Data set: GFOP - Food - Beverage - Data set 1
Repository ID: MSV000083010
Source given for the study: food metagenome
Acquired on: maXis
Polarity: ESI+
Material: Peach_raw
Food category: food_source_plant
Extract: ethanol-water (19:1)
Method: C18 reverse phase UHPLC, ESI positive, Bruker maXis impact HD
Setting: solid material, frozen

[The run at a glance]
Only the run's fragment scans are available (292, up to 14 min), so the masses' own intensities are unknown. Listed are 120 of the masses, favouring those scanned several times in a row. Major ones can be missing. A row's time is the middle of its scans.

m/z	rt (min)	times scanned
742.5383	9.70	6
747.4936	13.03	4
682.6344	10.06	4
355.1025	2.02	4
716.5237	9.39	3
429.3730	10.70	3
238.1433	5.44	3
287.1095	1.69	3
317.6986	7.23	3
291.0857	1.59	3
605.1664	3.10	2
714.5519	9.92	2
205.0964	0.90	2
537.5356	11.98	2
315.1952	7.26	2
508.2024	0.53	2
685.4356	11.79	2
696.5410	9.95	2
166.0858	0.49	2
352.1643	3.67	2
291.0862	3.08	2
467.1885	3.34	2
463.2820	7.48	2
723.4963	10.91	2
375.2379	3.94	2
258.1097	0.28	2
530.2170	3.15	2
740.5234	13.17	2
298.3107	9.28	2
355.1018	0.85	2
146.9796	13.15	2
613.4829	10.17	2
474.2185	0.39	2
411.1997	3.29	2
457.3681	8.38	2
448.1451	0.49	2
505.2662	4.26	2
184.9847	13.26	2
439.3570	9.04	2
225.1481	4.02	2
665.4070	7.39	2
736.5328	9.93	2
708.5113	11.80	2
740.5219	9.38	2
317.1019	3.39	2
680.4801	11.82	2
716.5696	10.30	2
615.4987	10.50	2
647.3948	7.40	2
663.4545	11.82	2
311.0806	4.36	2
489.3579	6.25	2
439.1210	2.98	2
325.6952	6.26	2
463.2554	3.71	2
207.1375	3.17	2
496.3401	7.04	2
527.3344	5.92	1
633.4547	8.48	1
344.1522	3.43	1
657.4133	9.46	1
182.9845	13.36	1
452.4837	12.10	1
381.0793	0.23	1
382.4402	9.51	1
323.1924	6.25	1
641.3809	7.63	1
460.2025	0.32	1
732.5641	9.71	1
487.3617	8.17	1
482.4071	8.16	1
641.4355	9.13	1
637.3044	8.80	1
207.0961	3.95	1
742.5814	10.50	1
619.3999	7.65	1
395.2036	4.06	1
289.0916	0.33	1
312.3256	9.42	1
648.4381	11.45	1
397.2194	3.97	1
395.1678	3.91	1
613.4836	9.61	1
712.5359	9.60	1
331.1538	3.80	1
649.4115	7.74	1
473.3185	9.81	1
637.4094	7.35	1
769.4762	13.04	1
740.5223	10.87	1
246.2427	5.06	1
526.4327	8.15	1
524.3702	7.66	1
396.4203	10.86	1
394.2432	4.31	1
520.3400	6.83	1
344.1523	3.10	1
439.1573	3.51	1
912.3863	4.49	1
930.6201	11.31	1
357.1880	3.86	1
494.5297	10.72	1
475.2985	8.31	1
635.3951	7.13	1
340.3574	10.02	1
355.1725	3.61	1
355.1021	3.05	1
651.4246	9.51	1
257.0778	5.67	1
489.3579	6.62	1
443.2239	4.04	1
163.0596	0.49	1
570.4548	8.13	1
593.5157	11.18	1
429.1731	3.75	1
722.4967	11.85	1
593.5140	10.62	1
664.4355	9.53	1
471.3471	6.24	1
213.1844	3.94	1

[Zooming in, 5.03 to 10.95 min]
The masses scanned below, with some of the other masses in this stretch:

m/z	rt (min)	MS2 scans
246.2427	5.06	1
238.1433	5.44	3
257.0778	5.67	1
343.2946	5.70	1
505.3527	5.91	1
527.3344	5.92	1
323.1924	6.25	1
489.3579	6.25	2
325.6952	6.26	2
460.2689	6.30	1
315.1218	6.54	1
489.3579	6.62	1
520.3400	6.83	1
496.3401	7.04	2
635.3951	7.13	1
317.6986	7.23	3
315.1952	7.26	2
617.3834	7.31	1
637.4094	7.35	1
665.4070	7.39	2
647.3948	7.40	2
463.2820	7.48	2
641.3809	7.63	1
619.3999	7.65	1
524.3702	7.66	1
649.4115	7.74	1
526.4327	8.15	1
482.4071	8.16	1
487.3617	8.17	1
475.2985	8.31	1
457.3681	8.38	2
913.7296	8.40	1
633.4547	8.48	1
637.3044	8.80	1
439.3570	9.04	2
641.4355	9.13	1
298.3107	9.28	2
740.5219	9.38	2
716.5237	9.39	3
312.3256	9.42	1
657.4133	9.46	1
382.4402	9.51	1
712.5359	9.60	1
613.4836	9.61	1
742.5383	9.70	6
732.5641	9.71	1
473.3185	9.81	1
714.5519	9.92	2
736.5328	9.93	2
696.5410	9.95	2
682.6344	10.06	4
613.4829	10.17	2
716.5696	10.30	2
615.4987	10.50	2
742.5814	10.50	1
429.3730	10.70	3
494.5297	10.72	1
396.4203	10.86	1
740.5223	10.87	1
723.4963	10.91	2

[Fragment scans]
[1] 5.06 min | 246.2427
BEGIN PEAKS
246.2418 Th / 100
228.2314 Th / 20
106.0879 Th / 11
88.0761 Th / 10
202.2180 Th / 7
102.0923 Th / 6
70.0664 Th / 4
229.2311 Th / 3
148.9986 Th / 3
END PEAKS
Ion formula C14H32NO2+; adduct and structure open. A better scan would help confirm this.

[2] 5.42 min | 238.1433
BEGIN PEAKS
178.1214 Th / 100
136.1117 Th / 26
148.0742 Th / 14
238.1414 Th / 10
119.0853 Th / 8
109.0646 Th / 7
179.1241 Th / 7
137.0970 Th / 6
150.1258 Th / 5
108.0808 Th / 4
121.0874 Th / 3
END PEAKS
Likely formula C13H19NO3 ([M+H]+, ion C13H20NO3+). Confidence 0.86.
Annotated peaks:
  238.1414: C13H20NO3+ precursor
  178.1214: C11H16NO+
  136.1117: C9H14N+
  119.0853: C9H11+
  109.0646: C7H9O+

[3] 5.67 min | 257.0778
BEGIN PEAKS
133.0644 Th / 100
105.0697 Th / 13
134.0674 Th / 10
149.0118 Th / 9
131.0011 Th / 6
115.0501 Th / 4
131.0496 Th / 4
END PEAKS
[M+Na]+ of C13H14O4; best candidate, uncertain: 1'-Acetoxychavicol acetate, C=CC(OC(C)=O)c1ccc(OC(C)=O)cc1. Confidence 0.62.
Possible structures for C13H14O4 [M+Na]+ (probability):
  1'-Acetoxychavicol acetate, C=CC(OC(C)=O)c1ccc(OC(C)=O)cc1, p=0.62
  4-hydroxy cinnamyl alcohol diacetate, CC(=O)OCC=Cc1ccc(OC(C)=O)cc1, p=0.05
  not listed, p=0.33
Annotated peaks:
  133.0644: C9H9O+
  105.0697: C8H9+

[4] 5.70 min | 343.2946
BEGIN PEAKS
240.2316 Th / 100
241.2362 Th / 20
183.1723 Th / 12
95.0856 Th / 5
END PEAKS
Ion formula C19H39N2O3+; adduct and structure open. Confidence 1.00. Class: Carboxylic acids and derivatives.
Annotated peaks:
  240.2316: C15H30NO+
  95.0856: C7H11+

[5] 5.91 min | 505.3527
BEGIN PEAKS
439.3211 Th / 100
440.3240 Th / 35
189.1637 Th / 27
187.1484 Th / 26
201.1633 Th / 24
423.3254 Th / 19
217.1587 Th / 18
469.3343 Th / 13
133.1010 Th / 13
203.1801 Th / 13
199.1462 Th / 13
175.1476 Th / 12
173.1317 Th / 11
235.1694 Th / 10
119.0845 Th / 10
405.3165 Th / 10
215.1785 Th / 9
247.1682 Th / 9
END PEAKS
Likely formula C30H48O6 ([M+H]+, ion C30H49O6+). Confidence 0.97.
Annotated peaks:
  439.3211: C29H43O3+
  423.3254: C29H43O2+
  247.1682: C16H23O2+
  235.1694: C15H23O2+
  217.1587: C15H21O+
  215.1785: C16H23+
  201.1633: C15H21+
  189.1637: C14H21+
  187.1484: C14H19+
  175.1476: C13H19+
  173.1317: C13H17+
  133.1010: C10H13+
  119.0845: C9H11+

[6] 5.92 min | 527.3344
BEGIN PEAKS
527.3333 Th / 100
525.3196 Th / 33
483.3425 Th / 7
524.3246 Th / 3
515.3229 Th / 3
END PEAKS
Comes out with scan 5, and the two masses fit one molecule, C30H48O6, as [M+H]+ there and [M+Na]+ here. That would make the ion C30H48NaO6+.

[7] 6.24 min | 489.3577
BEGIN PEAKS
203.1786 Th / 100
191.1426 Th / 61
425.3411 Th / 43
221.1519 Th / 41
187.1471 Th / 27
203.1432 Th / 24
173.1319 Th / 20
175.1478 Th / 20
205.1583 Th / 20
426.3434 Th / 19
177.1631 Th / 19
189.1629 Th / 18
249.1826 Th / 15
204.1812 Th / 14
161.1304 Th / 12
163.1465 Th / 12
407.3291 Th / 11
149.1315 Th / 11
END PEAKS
[M+H]+ of C30H48O5; a weak lead is bayogenin, CC1(C)CCC2(C(=O)O)CCC3(C)C(=CCC4C5(C)CC(O)C(O)C(C)(CO)C5CCC43C)C2C1 or something close to it. Confidence 0.60.
Possible structures for C30H48O5 [M+H]+ (probability):
  bayogenin, CC1(C)CCC2(C(=O)O)CCC3(C)C(=CCC4C5(C)CC(O)C(O)C(C)(CO)C5CCC43C)C2C1, p=0.34
  Asiatic Acid, CC1CCC2(C(=O)O)CCC3(C)C(=CCC4C5(C)CC(O)C(O)C(C)(CO)C5CCC43C)C2C1C, p=0.21
  CC1CCC2(C(=O)O)CCC3(C)C(=CCC4C5(CO)CC(O)C(O)C(C)(C)C5CCC43C)C2C1C, p=0.03
  not listed, p=0.42
Annotated peaks:
  425.3411: C29H45O2+
  407.3291: C29H43O+
  221.1519: C14H21O2+
  205.1583: C14H21O+
  203.1786: C15H23+
  203.1432: C14H19O+
  191.1426: C13H19O+
  189.1629: C14H21+
  187.1471: C14H19+
  177.1631: C13H21+
  175.1478: C13H19+
  173.1319: C13H17+
  149.1315: C11H17+

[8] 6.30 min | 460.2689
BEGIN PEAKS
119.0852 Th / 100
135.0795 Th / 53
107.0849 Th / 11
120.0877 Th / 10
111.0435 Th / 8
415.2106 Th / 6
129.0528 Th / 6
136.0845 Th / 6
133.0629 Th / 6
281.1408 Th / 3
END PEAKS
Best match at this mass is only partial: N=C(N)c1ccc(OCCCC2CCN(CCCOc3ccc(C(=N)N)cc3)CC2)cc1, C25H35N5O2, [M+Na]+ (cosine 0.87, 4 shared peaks). By mass alone: 119.0852 C9H11+, 107.0849 C8H11+.

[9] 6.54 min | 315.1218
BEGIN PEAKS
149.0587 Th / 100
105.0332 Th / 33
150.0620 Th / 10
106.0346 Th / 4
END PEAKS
[M+H]+ of C18H18O5; best candidate, uncertain: Diethylene glycol dibenzoate, O=C(OCCOCCOC(=O)c1ccccc1)c1ccccc1. Confidence 0.69.
Possible structures for C18H18O5 [M+H]+ (probability):
  Diethylene glycol dibenzoate, O=C(OCCOCCOC(=O)c1ccccc1)c1ccccc1, p=0.69
  not listed, p=0.31
Annotated peaks:
  149.0587: C9H9O2+
  105.0332: C7H5O+

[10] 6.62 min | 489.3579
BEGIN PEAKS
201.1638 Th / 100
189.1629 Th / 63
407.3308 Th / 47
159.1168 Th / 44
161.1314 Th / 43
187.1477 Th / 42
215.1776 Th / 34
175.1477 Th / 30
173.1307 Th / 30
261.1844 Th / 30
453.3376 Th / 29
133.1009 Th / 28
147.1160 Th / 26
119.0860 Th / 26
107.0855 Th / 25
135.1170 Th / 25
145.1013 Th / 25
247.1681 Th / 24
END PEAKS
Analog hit: a known compound | C=C(C)C1CCC2(C(=O)O)CCC3(C)C(CCC4C5(C)CCC(=O)C(C)(C)C5C(O)CC43C)C12 | [M+H]+ | delta +18.0106 | +H2O. That gives C30H49O5+. Most simply water added: a hydrated form, or a less dehydrated ion of the same compound, position undetermined. The scaffold is a hypothesis.
Annotated peaks:
  407.3308: C29H43O+
  201.1638: C15H21+
  189.1629: C14H21+
  187.1477: C14H19+
  175.1477: C13H19+
  161.1314: C12H17+
  159.1168: C12H15+
  147.1160: C11H15+
  145.1013: C11H13+
  135.1170: C10H15+
  133.1009: C10H13+
  119.0860: C9H11+
  107.0855: C8H11+

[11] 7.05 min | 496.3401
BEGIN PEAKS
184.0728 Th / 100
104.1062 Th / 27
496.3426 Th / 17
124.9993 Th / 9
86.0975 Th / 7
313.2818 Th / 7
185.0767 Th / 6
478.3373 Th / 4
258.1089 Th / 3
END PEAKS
Level 3: LPC 16:0 | C24H50NO7P | [M+H]+.
Annotated peaks:
  496.3426: C24H51NO7P+ precursor
  184.0728: C5H15NO4P+
  124.9993: C2H6O4P+
  104.1062: C5H14NO+

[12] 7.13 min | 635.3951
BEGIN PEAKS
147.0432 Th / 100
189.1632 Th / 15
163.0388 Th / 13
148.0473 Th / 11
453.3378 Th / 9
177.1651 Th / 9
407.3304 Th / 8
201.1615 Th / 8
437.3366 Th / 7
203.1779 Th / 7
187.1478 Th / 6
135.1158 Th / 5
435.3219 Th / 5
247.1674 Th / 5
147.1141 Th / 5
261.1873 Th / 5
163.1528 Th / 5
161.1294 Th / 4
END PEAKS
Likely formula C39H54O7 ([M+H]+, ion C39H55O7+). Confidence 0.91.
Possible structures for C39H54O7 [M+H]+ (probability):
  3-O-trans-p-coumaroyltormentic acid, CC1CCC2(C(=O)O)CCC3(C)C(=CCC4C5(C)CC(O)C(OC(=O)C=Cc6ccc(O)cc6)C(C)(C)C5CCC43C)C2C1(C)O, p=0.07
  CC1(C)CCC2(C(=O)O)CCC3(C)C(=CCC4C5(C)CC(O)C(O)C(C)(COC(=O)C=Cc6ccc(O)cc6)C5CCC43C)C2C1, p=0.06
  not listed, p=0.87
Annotated peaks:
  407.3304: C29H43O+
  247.1674: C16H23O2+
  203.1779: C15H23+
  189.1632: C14H21+
  187.1478: C14H19+
  163.0388: C9H7O3+
  147.0432: C9H7O2+
  135.1158: C10H15+

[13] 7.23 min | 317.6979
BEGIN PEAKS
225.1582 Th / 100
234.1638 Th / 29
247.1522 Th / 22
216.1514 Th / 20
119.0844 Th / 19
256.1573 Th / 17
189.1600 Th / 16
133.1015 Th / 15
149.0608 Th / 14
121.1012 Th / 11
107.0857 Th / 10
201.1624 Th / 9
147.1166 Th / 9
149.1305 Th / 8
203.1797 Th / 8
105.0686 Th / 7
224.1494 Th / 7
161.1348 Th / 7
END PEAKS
By mass alone: 107.0857 C8H11+.

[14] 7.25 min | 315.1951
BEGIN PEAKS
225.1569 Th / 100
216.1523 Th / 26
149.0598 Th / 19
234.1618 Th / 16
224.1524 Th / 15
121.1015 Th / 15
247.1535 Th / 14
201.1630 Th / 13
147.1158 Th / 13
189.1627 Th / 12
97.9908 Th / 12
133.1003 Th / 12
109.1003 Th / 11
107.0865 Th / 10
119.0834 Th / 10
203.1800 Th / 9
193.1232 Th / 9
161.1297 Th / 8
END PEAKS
Ion formula C20H27O3+; adduct and structure open. A better scan would help confirm this.

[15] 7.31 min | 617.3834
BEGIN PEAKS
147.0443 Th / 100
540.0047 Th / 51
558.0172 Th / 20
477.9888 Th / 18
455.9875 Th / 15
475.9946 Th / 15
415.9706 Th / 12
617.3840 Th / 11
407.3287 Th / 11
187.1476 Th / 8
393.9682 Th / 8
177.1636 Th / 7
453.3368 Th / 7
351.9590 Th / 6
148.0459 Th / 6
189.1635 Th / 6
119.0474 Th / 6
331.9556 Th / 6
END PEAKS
Best ion formula, uncertain: C39H53O6+. Some main peaks are unassigned, so the spectrum may be mixed.

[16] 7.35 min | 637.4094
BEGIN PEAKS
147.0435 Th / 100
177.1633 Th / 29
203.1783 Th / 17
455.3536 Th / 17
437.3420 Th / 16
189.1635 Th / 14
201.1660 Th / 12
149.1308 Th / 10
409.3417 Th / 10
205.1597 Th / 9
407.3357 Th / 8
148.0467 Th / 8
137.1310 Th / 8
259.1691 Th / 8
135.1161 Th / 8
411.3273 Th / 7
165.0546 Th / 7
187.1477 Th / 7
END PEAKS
Best ion formula, uncertain: C39H57O7+. Confidence 0.80.
Annotated peaks:
  437.3420: C30H45O2+
  407.3357: C22H47O6+
  259.1691: C17H23O2+
  203.1783: C15H23+
  189.1635: C14H21+
  187.1477: C14H19+
  177.1633: C13H21+
  165.0546: C9H9O3+
  147.0435: C9H7O2+
  135.1161: C10H15+

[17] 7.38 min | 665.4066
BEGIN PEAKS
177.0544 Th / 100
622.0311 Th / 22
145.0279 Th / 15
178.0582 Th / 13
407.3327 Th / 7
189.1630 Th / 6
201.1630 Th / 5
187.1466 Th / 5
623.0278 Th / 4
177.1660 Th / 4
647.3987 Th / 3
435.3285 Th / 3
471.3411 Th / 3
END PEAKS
Likely formula C40H56O8 ([M+H]+, ion C40H57O8+). Confidence 0.95. Class: Prenol lipids.
Possible structures for C40H56O8 [M+H]+ (probability):
  3-O-trans-Feruloyleuscaphic acid, COc1cc(C=CC(=O)OC2C(O)CC3(C)C(CCC4(C)C3CC=C3C5C(C(=O)O)(CCC(C)C5(C)O)CCC34C)C2(C)C)ccc1O, p=0.06
  COc1cc(C=CC(=O)OCC2(C)C(O)CCC3(C)C2CCC2(C)C3CC=C3C4C(C(=O)O)(CCC(C)C4(C)O)CCC32C)ccc1O, p=0.04
  not listed, p=0.90
Annotated peaks:
  201.1630: C15H21+
  189.1630: C14H21+
  187.1466: C14H19+
  177.0544: C10H9O3+
  145.0279: C9H5O2+

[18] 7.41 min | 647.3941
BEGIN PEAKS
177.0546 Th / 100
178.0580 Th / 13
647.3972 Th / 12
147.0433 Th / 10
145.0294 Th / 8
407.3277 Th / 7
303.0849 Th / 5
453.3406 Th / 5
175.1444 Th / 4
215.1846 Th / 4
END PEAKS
Appears at about the same time as scan 17, and together they fit one molecule, C40H56O8, as [M+H]+ there and [M+H-H2O]+ here. The ion is then C40H55O7+.
Annotated peaks:
  647.3972: C40H55O7+ precursor
  407.3277: C29H43O+
  303.0849: C16H15O6+
  177.0546: C10H9O3+
  147.0433: C9H7O2+

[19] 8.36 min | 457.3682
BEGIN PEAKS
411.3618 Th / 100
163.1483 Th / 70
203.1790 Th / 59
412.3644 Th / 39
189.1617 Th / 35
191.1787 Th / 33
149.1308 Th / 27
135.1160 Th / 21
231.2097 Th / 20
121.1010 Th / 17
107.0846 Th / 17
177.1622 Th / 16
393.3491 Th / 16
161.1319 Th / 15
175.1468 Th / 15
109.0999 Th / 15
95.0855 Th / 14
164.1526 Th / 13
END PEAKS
Likely formula C30H48O3 ([M+H]+, ion C30H49O3+). Confidence 0.98. Class: Prenol lipids.
Possible structures for C30H48O3 [M+H]+ (probability):
  Oleanolic acid, CC1(C)CCC2(C(=O)O)CCC3(C)C(=CCC4C5(C)CCC(O)C(C)(C)C5CCC43C)C2C1, p=0.14
  Ursolic acid, CC1CCC2(C(=O)O)CCC3(C)C(=CCC4C5(C)CCC(O)C(C)(C)C5CCC43C)C2C1C, p=0.06
  28-oxoallobetulin, CC1(C)CCC23CCC4(C)C(CCC5C6(C)CCC(O)C(C)(C)C6CCC54C)C2C1OC3=O, p=0.04
  not listed, p=0.76
Annotated peaks:
  411.3618: C29H47O+
  393.3491: C29H45+
  231.2097: C17H27+
  203.1790: C15H23+
  191.1787: C14H23+
  175.1468: C13H19+
  163.1483: C12H19+
  161.1319: C12H17+
  135.1160: C10H15+
  121.1010: C9H13+
  109.0999: C8H13+
  107.0846: C8H11+
  95.0855: C7H11+

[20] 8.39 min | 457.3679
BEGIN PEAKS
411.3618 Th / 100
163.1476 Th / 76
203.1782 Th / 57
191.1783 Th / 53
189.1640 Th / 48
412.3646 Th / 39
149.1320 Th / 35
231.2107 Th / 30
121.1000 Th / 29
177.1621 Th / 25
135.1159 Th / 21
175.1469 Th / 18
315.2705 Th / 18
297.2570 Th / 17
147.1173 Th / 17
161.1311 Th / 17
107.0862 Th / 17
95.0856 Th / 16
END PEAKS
Likely formula C30H48O3 ([M+H]+, ion C30H49O3+). Confidence 0.94. Class: Prenol lipids.
Annotated peaks:
  411.3618: C29H47O+
  297.2570: C22H33+
  231.2107: C17H27+
  203.1782: C15H23+
  191.1783: C14H23+
  189.1640: C14H21+
  175.1469: C13H19+
  163.1476: C12H19+
  161.1311: C12H17+
  149.1320: C11H17+
  147.1173: C11H15+
  135.1159: C10H15+
  121.1000: C9H13+
  95.0856: C7H11+

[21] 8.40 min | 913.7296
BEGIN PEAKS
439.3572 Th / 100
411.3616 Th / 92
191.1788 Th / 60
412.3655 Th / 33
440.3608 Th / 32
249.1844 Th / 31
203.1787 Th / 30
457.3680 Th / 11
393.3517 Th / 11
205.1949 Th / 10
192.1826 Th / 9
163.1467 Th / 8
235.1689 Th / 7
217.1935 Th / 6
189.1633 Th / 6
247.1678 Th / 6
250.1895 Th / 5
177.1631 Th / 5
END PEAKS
Comes out with scan 19, and the two masses fit one molecule, C30H48O3, as [M+H]+ there and [2M+H]+ here. The ion is then C60H97O6+.
Annotated peaks:
  457.3680: C30H49O3+
  439.3572: C30H47O2+
  411.3616: C29H47O+
  393.3517: C29H45+
  249.1844: C16H25O2+
  247.1678: C16H23O2+
  235.1689: C15H23O2+
  217.1935: C16H25+
  205.1949: C15H25+
  203.1787: C15H23+
  191.1788: C14H23+
  189.1633: C14H21+
  177.1631: C13H21+
  163.1467: C12H19+

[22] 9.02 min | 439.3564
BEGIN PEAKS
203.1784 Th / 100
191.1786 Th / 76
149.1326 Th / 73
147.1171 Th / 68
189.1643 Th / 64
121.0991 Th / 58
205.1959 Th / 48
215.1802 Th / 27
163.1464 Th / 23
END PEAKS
Ion formula C30H47O2+; adduct and structure open. Confidence 0.99. Class: Prenol lipids.
Possible structures for C30H48O3 [M+H-H2O]+ (probability):
  Dulcioic acid, CC1C(C(=O)O)CCC2(C)CCC3(C)C(=CCC4C5(C)CCC(O)C(C)(C)C5CCC43C)C12, p=0.11
  Maprounic acid b805169k075, CC1CCC2(C)CCC3(C)C(=CCC4C5(C)CCC(O)C(C)(C)C5CCC43C)C2C1C(=O)O, p=0.10
  Ursolic acid (Malol), CC1CC(C(=O)O)C2CCC3(C)C(=CCC4C5(C)CCC(O)C(C)(C)C5CCC43C)C2C1C, p=0.08
  Katonic acid, CC1(C(=O)O)CCC2(C)CCC3(C)C(=CCC4C5(C)CCC(O)C(C)(C)C5CCC43C)C2C1, p=0.06
  Oleanolic Acid (Caryophyllin), CC1(C)CC(C(=O)O)C2CCC3(C)C(=CCC4C5(C)CCC(O)C(C)(C)C5CCC43C)C2C1, p=0.06
  not listed, p=0.59
Annotated peaks:
  203.1784: C15H23+
  191.1786: C14H23+
  149.1326: C11H17+
  147.1171: C11H15+

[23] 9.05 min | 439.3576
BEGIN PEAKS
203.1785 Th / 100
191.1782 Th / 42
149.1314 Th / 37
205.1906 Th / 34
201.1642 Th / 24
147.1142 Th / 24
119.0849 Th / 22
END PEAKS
Ion formula C30H47O2+; adduct and structure open. Confidence 0.99. Class: Prenol lipids.
Possible structures for C30H48O3 [M+H-H2O]+ (probability):
  Dulcioic acid, CC1C(C(=O)O)CCC2(C)CCC3(C)C(=CCC4C5(C)CCC(O)C(C)(C)C5CCC43C)C12, p=0.16
  Ursolic acid (Malol), CC1CC(C(=O)O)C2CCC3(C)C(=CCC4C5(C)CCC(O)C(C)(C)C5CCC43C)C2C1C, p=0.16
  Maprounic acid b805169k075, CC1CCC2(C)CCC3(C)C(=CCC4C5(C)CCC(O)C(C)(C)C5CCC43C)C2C1C(=O)O, p=0.11
  Oleanolic Acid (Caryophyllin), CC1(C)CC(C(=O)O)C2CCC3(C)C(=CCC4C5(C)CCC(O)C(C)(C)C5CCC43C)C2C1, p=0.08
  Oleanolic acid, CC1(C)CCC2(C(=O)O)CCC3(C)C(=CCC4C5(C)CCC(O)C(C)(C)C5CCC43C)C2C1, p=0.06
  not listed, p=0.43
Annotated peaks:
  203.1785: C15H23+
  191.1782: C14H23+
  149.1314: C11H17+
  119.0849: C9H11+

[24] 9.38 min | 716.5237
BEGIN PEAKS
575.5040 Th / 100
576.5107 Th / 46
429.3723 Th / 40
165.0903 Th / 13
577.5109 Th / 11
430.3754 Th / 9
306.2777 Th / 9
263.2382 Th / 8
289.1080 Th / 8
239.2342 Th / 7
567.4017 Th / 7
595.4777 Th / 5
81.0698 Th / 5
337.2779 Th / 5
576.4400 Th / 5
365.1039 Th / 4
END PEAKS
Level 3: PE 34:2 | C39H74NO8P | [M+H]+. Sum composition; the individual chains are not resolved.
Annotated peaks:
  576.5107: C33H71NO4P+
  576.4400: C31H63NO6P+
  575.5040: C37H67O4+
  567.4017: C29H60O8P+
  429.3723: C29H49O2+
  306.2777: C20H36NO+
  165.0903: C10H13O2+
  81.0698: C6H9+

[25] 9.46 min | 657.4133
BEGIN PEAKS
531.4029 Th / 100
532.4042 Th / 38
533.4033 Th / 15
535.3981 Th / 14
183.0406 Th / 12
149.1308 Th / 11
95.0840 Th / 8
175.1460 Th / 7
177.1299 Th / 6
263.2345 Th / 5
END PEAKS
Best ion formula, uncertain: C35H62O9P+. Confidence 0.61.
Possible structures for C35H61O9P [M+H]+ (probability):
  CCCCCC=CCC=CCCCCCCCC(=O)OCC(COP(=O)(O)OCC)OC(=O)CCCCCCCC=CCC=O (in silico), p=0.19
  not listed, p=0.81
Annotated peaks:
  535.3981: C32H55O6+
  531.4029: C33H55O5+
  183.0406: C5H12O5P+

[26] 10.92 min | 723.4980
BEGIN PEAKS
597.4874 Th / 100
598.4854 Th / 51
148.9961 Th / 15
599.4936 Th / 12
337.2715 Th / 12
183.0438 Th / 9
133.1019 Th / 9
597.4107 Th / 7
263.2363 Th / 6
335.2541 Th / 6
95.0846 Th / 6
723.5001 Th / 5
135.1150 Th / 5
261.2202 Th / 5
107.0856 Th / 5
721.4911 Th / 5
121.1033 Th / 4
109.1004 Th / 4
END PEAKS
Likely formula C41H71O8P ([M+H]+, ion C41H72O8P+). Confidence 0.97.
Annotated peaks:
  723.5001: C41H72O8P+ precursor
  597.4874: C39H65O4+
  337.2715: C21H37O3+
  263.2363: C18H31O+
  261.2202: C18H29O+
  183.0438: C12H7O2+
  109.1004: C8H13+
  107.0856: C8H11+
  95.0846: C7H11+

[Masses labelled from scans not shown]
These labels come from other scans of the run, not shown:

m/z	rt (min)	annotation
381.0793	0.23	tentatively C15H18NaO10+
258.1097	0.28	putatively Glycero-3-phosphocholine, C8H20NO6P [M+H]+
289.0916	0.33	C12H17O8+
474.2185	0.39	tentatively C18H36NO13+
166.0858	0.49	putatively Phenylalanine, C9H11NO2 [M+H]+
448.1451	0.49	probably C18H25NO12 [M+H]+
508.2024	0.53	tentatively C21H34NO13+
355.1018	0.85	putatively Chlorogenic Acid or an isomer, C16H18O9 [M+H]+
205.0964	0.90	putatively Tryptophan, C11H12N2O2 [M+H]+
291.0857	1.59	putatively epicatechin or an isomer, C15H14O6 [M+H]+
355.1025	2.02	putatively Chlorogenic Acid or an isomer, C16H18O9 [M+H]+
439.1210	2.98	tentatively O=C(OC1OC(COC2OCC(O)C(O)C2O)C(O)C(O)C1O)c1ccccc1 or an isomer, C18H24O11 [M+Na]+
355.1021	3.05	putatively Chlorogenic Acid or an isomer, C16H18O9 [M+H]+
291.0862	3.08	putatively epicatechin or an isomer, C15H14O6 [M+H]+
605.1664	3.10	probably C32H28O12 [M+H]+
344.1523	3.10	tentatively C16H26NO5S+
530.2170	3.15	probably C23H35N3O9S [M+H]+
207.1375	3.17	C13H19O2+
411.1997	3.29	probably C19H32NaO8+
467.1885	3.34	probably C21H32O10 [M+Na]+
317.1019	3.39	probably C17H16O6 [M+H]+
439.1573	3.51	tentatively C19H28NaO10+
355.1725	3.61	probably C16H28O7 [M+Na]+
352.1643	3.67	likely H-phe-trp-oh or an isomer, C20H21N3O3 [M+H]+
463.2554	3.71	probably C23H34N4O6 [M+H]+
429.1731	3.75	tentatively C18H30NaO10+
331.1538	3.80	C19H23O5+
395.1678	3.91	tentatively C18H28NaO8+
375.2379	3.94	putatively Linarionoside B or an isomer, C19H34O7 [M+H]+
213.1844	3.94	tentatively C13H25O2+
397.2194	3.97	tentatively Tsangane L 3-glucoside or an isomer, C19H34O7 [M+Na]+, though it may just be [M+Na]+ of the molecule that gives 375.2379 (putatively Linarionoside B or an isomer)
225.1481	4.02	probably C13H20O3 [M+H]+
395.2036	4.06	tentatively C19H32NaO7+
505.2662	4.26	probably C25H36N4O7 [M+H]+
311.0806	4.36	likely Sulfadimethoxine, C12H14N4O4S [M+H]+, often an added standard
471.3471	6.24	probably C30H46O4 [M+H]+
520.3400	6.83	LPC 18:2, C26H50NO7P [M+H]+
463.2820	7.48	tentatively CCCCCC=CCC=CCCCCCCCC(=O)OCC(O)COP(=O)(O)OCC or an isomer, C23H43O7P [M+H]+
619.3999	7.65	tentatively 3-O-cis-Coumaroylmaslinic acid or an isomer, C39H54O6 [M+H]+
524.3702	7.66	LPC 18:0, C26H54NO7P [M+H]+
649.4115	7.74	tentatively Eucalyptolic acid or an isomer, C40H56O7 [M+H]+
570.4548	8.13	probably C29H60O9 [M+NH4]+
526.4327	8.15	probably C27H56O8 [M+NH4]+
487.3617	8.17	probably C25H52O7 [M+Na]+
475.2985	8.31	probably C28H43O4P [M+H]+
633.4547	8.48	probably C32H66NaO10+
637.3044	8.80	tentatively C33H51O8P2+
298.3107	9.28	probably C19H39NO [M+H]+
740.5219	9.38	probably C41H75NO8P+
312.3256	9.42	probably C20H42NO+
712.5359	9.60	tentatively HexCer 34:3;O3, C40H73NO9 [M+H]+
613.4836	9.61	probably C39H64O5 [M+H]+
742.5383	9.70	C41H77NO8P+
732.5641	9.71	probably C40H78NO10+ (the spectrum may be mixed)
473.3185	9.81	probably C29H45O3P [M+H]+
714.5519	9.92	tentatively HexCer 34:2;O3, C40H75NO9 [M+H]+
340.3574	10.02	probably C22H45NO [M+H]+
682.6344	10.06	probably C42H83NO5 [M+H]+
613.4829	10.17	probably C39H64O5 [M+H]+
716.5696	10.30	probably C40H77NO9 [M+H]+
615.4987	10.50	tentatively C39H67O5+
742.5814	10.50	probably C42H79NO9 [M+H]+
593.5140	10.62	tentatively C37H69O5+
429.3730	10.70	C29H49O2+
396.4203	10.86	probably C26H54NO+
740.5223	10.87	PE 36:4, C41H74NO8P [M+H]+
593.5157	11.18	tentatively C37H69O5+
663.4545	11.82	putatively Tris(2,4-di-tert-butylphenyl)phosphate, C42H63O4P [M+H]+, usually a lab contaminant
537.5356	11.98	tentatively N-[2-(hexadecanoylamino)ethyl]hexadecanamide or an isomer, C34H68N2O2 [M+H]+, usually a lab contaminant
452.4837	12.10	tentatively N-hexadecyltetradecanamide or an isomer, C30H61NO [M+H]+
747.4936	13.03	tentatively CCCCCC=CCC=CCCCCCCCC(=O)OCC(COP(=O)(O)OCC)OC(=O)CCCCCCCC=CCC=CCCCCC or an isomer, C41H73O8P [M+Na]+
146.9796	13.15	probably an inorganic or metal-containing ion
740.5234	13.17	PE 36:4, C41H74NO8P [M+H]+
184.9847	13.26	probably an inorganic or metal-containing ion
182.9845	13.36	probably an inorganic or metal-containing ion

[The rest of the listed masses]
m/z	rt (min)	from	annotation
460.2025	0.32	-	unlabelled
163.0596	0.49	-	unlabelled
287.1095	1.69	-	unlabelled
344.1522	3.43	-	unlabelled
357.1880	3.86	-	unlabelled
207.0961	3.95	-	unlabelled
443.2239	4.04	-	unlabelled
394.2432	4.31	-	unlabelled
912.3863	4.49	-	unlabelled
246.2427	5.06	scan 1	probably C14H32NO2+
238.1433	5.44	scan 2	probably C13H19NO3 [M+H]+
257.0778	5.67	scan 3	tentatively 1'-Acetoxychavicol acetate, C13H14O4 [M+Na]+
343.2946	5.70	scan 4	C19H39N2O3+
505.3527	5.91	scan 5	probably C30H48O6 [M+H]+
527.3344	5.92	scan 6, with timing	probably [M+Na]+ of the molecule that gives 505.3527 (C30H48O6)
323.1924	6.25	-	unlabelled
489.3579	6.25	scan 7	tentatively bayogenin or an isomer, C30H48O5 [M+H]+
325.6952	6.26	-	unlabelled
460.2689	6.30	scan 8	unlabelled
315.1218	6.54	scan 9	tentatively Diethylene glycol dibenzoate, C18H18O5 [M+H]+, usually a lab contaminant
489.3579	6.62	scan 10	C30H49O5+
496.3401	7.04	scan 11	LPC 16:0, C24H50NO7P [M+H]+
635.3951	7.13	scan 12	probably C39H54O7 [M+H]+
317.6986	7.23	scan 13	unlabelled
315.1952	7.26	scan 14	probably C20H27O3+
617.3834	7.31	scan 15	tentatively C39H53O6+ (the spectrum may be mixed)
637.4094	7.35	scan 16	tentatively C39H57O7+
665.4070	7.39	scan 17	probably C40H56O8 [M+H]+
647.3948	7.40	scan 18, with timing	probably [M+H-H2O]+ of the molecule that gives 665.4070 (C40H56O8)
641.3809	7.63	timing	probably [M+Na]+ of the molecule that gives 619.3999 (tentatively 3-O-cis-Coumaroylmaslinic acid or an isomer)
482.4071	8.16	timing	probably [M+NH4]+ of the molecule that gives 487.3617 (C25H52O7)
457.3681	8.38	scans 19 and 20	probably C30H48O3 [M+H]+
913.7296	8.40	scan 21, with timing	probably [2M+H]+ of the molecule that gives 457.3681 (C30H48O3)
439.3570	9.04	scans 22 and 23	C30H47O2+
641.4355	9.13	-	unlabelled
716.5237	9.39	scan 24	PE 34:2, C39H74NO8P [M+H]+
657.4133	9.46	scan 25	tentatively C35H62O9P+
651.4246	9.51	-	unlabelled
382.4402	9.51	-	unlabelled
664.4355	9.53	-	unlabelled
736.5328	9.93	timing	probably [M+Na]+ of the molecule that gives 714.5519 (tentatively HexCer 34:2;O3)
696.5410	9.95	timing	probably [M+H-H2O]+ of the molecule that gives 714.5519 (tentatively HexCer 34:2;O3)
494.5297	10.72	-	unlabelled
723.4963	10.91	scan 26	probably C41H71O8P [M+H]+
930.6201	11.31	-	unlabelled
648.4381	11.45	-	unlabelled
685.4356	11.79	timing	probably [M+Na]+ of the molecule that gives 663.4545 (putatively Tris(2,4-di-tert-butylphenyl)phosphate), usually a lab contaminant
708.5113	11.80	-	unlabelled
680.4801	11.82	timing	probably [M+NH4]+ of the molecule that gives 663.4545 (putatively Tris(2,4-di-tert-butylphenyl)phosphate), usually a lab contaminant
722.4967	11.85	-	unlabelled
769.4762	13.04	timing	probably [M+2Na-H]+ of the molecule that gives 747.4936 (C41H73O8P)

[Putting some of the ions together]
- At 5.91 min, 2 masses probably come from one molecule, C30H48O6: 505.3527 [M+H]+ and 527.3344 [M+Na]+.
- At 7.39 min, 2 masses probably come from one molecule, C40H56O8: 665.4070 [M+H]+ and 647.3948 [M+H-H2O]+.
- At 7.65 min, 2 masses probably come from one molecule, tentatively 3-O-cis-Coumaroylmaslinic acid or an isomer (C39H54O6): 619.3999 [M+H]+ and 641.3809 [M+Na]+.
- At 8.17 min, 2 masses probably come from one molecule, C25H52O7: 487.3617 [M+Na]+ and 482.4071 [M+NH4]+.
- At 8.38 min, 2 masses probably come from one molecule, C30H48O3: 457.3681 [M+H]+ and 913.7296 [2M+H]+.
- At 9.92 min, 3 masses probably come from one molecule, tentatively HexCer 34:2;O3 (C40H75NO9): 714.5519 [M+H]+, 736.5328 [M+Na]+ and 696.5410 [M+H-H2O]+.
- At 11.82 min, 3 masses probably come from one molecule, putatively Tris(2,4-di-tert-butylphenyl)phosphate (C42H63O4P), usually a lab contaminant: 663.4545 [M+H]+, 685.4356 [M+Na]+ and 680.4801 [M+NH4]+.
- At 13.03 min, 2 masses probably come from one molecule, tentatively CCCCCC=CCC=CCCCCCCCC(=O)OCC(COP(=O)(O)OCC)OC(=O)CCCCCCCC=CCC=CCCCCC or an isomer (C41H73O8P): 747.4936 [M+Na]+ and 769.4762 [M+2Na-H]+.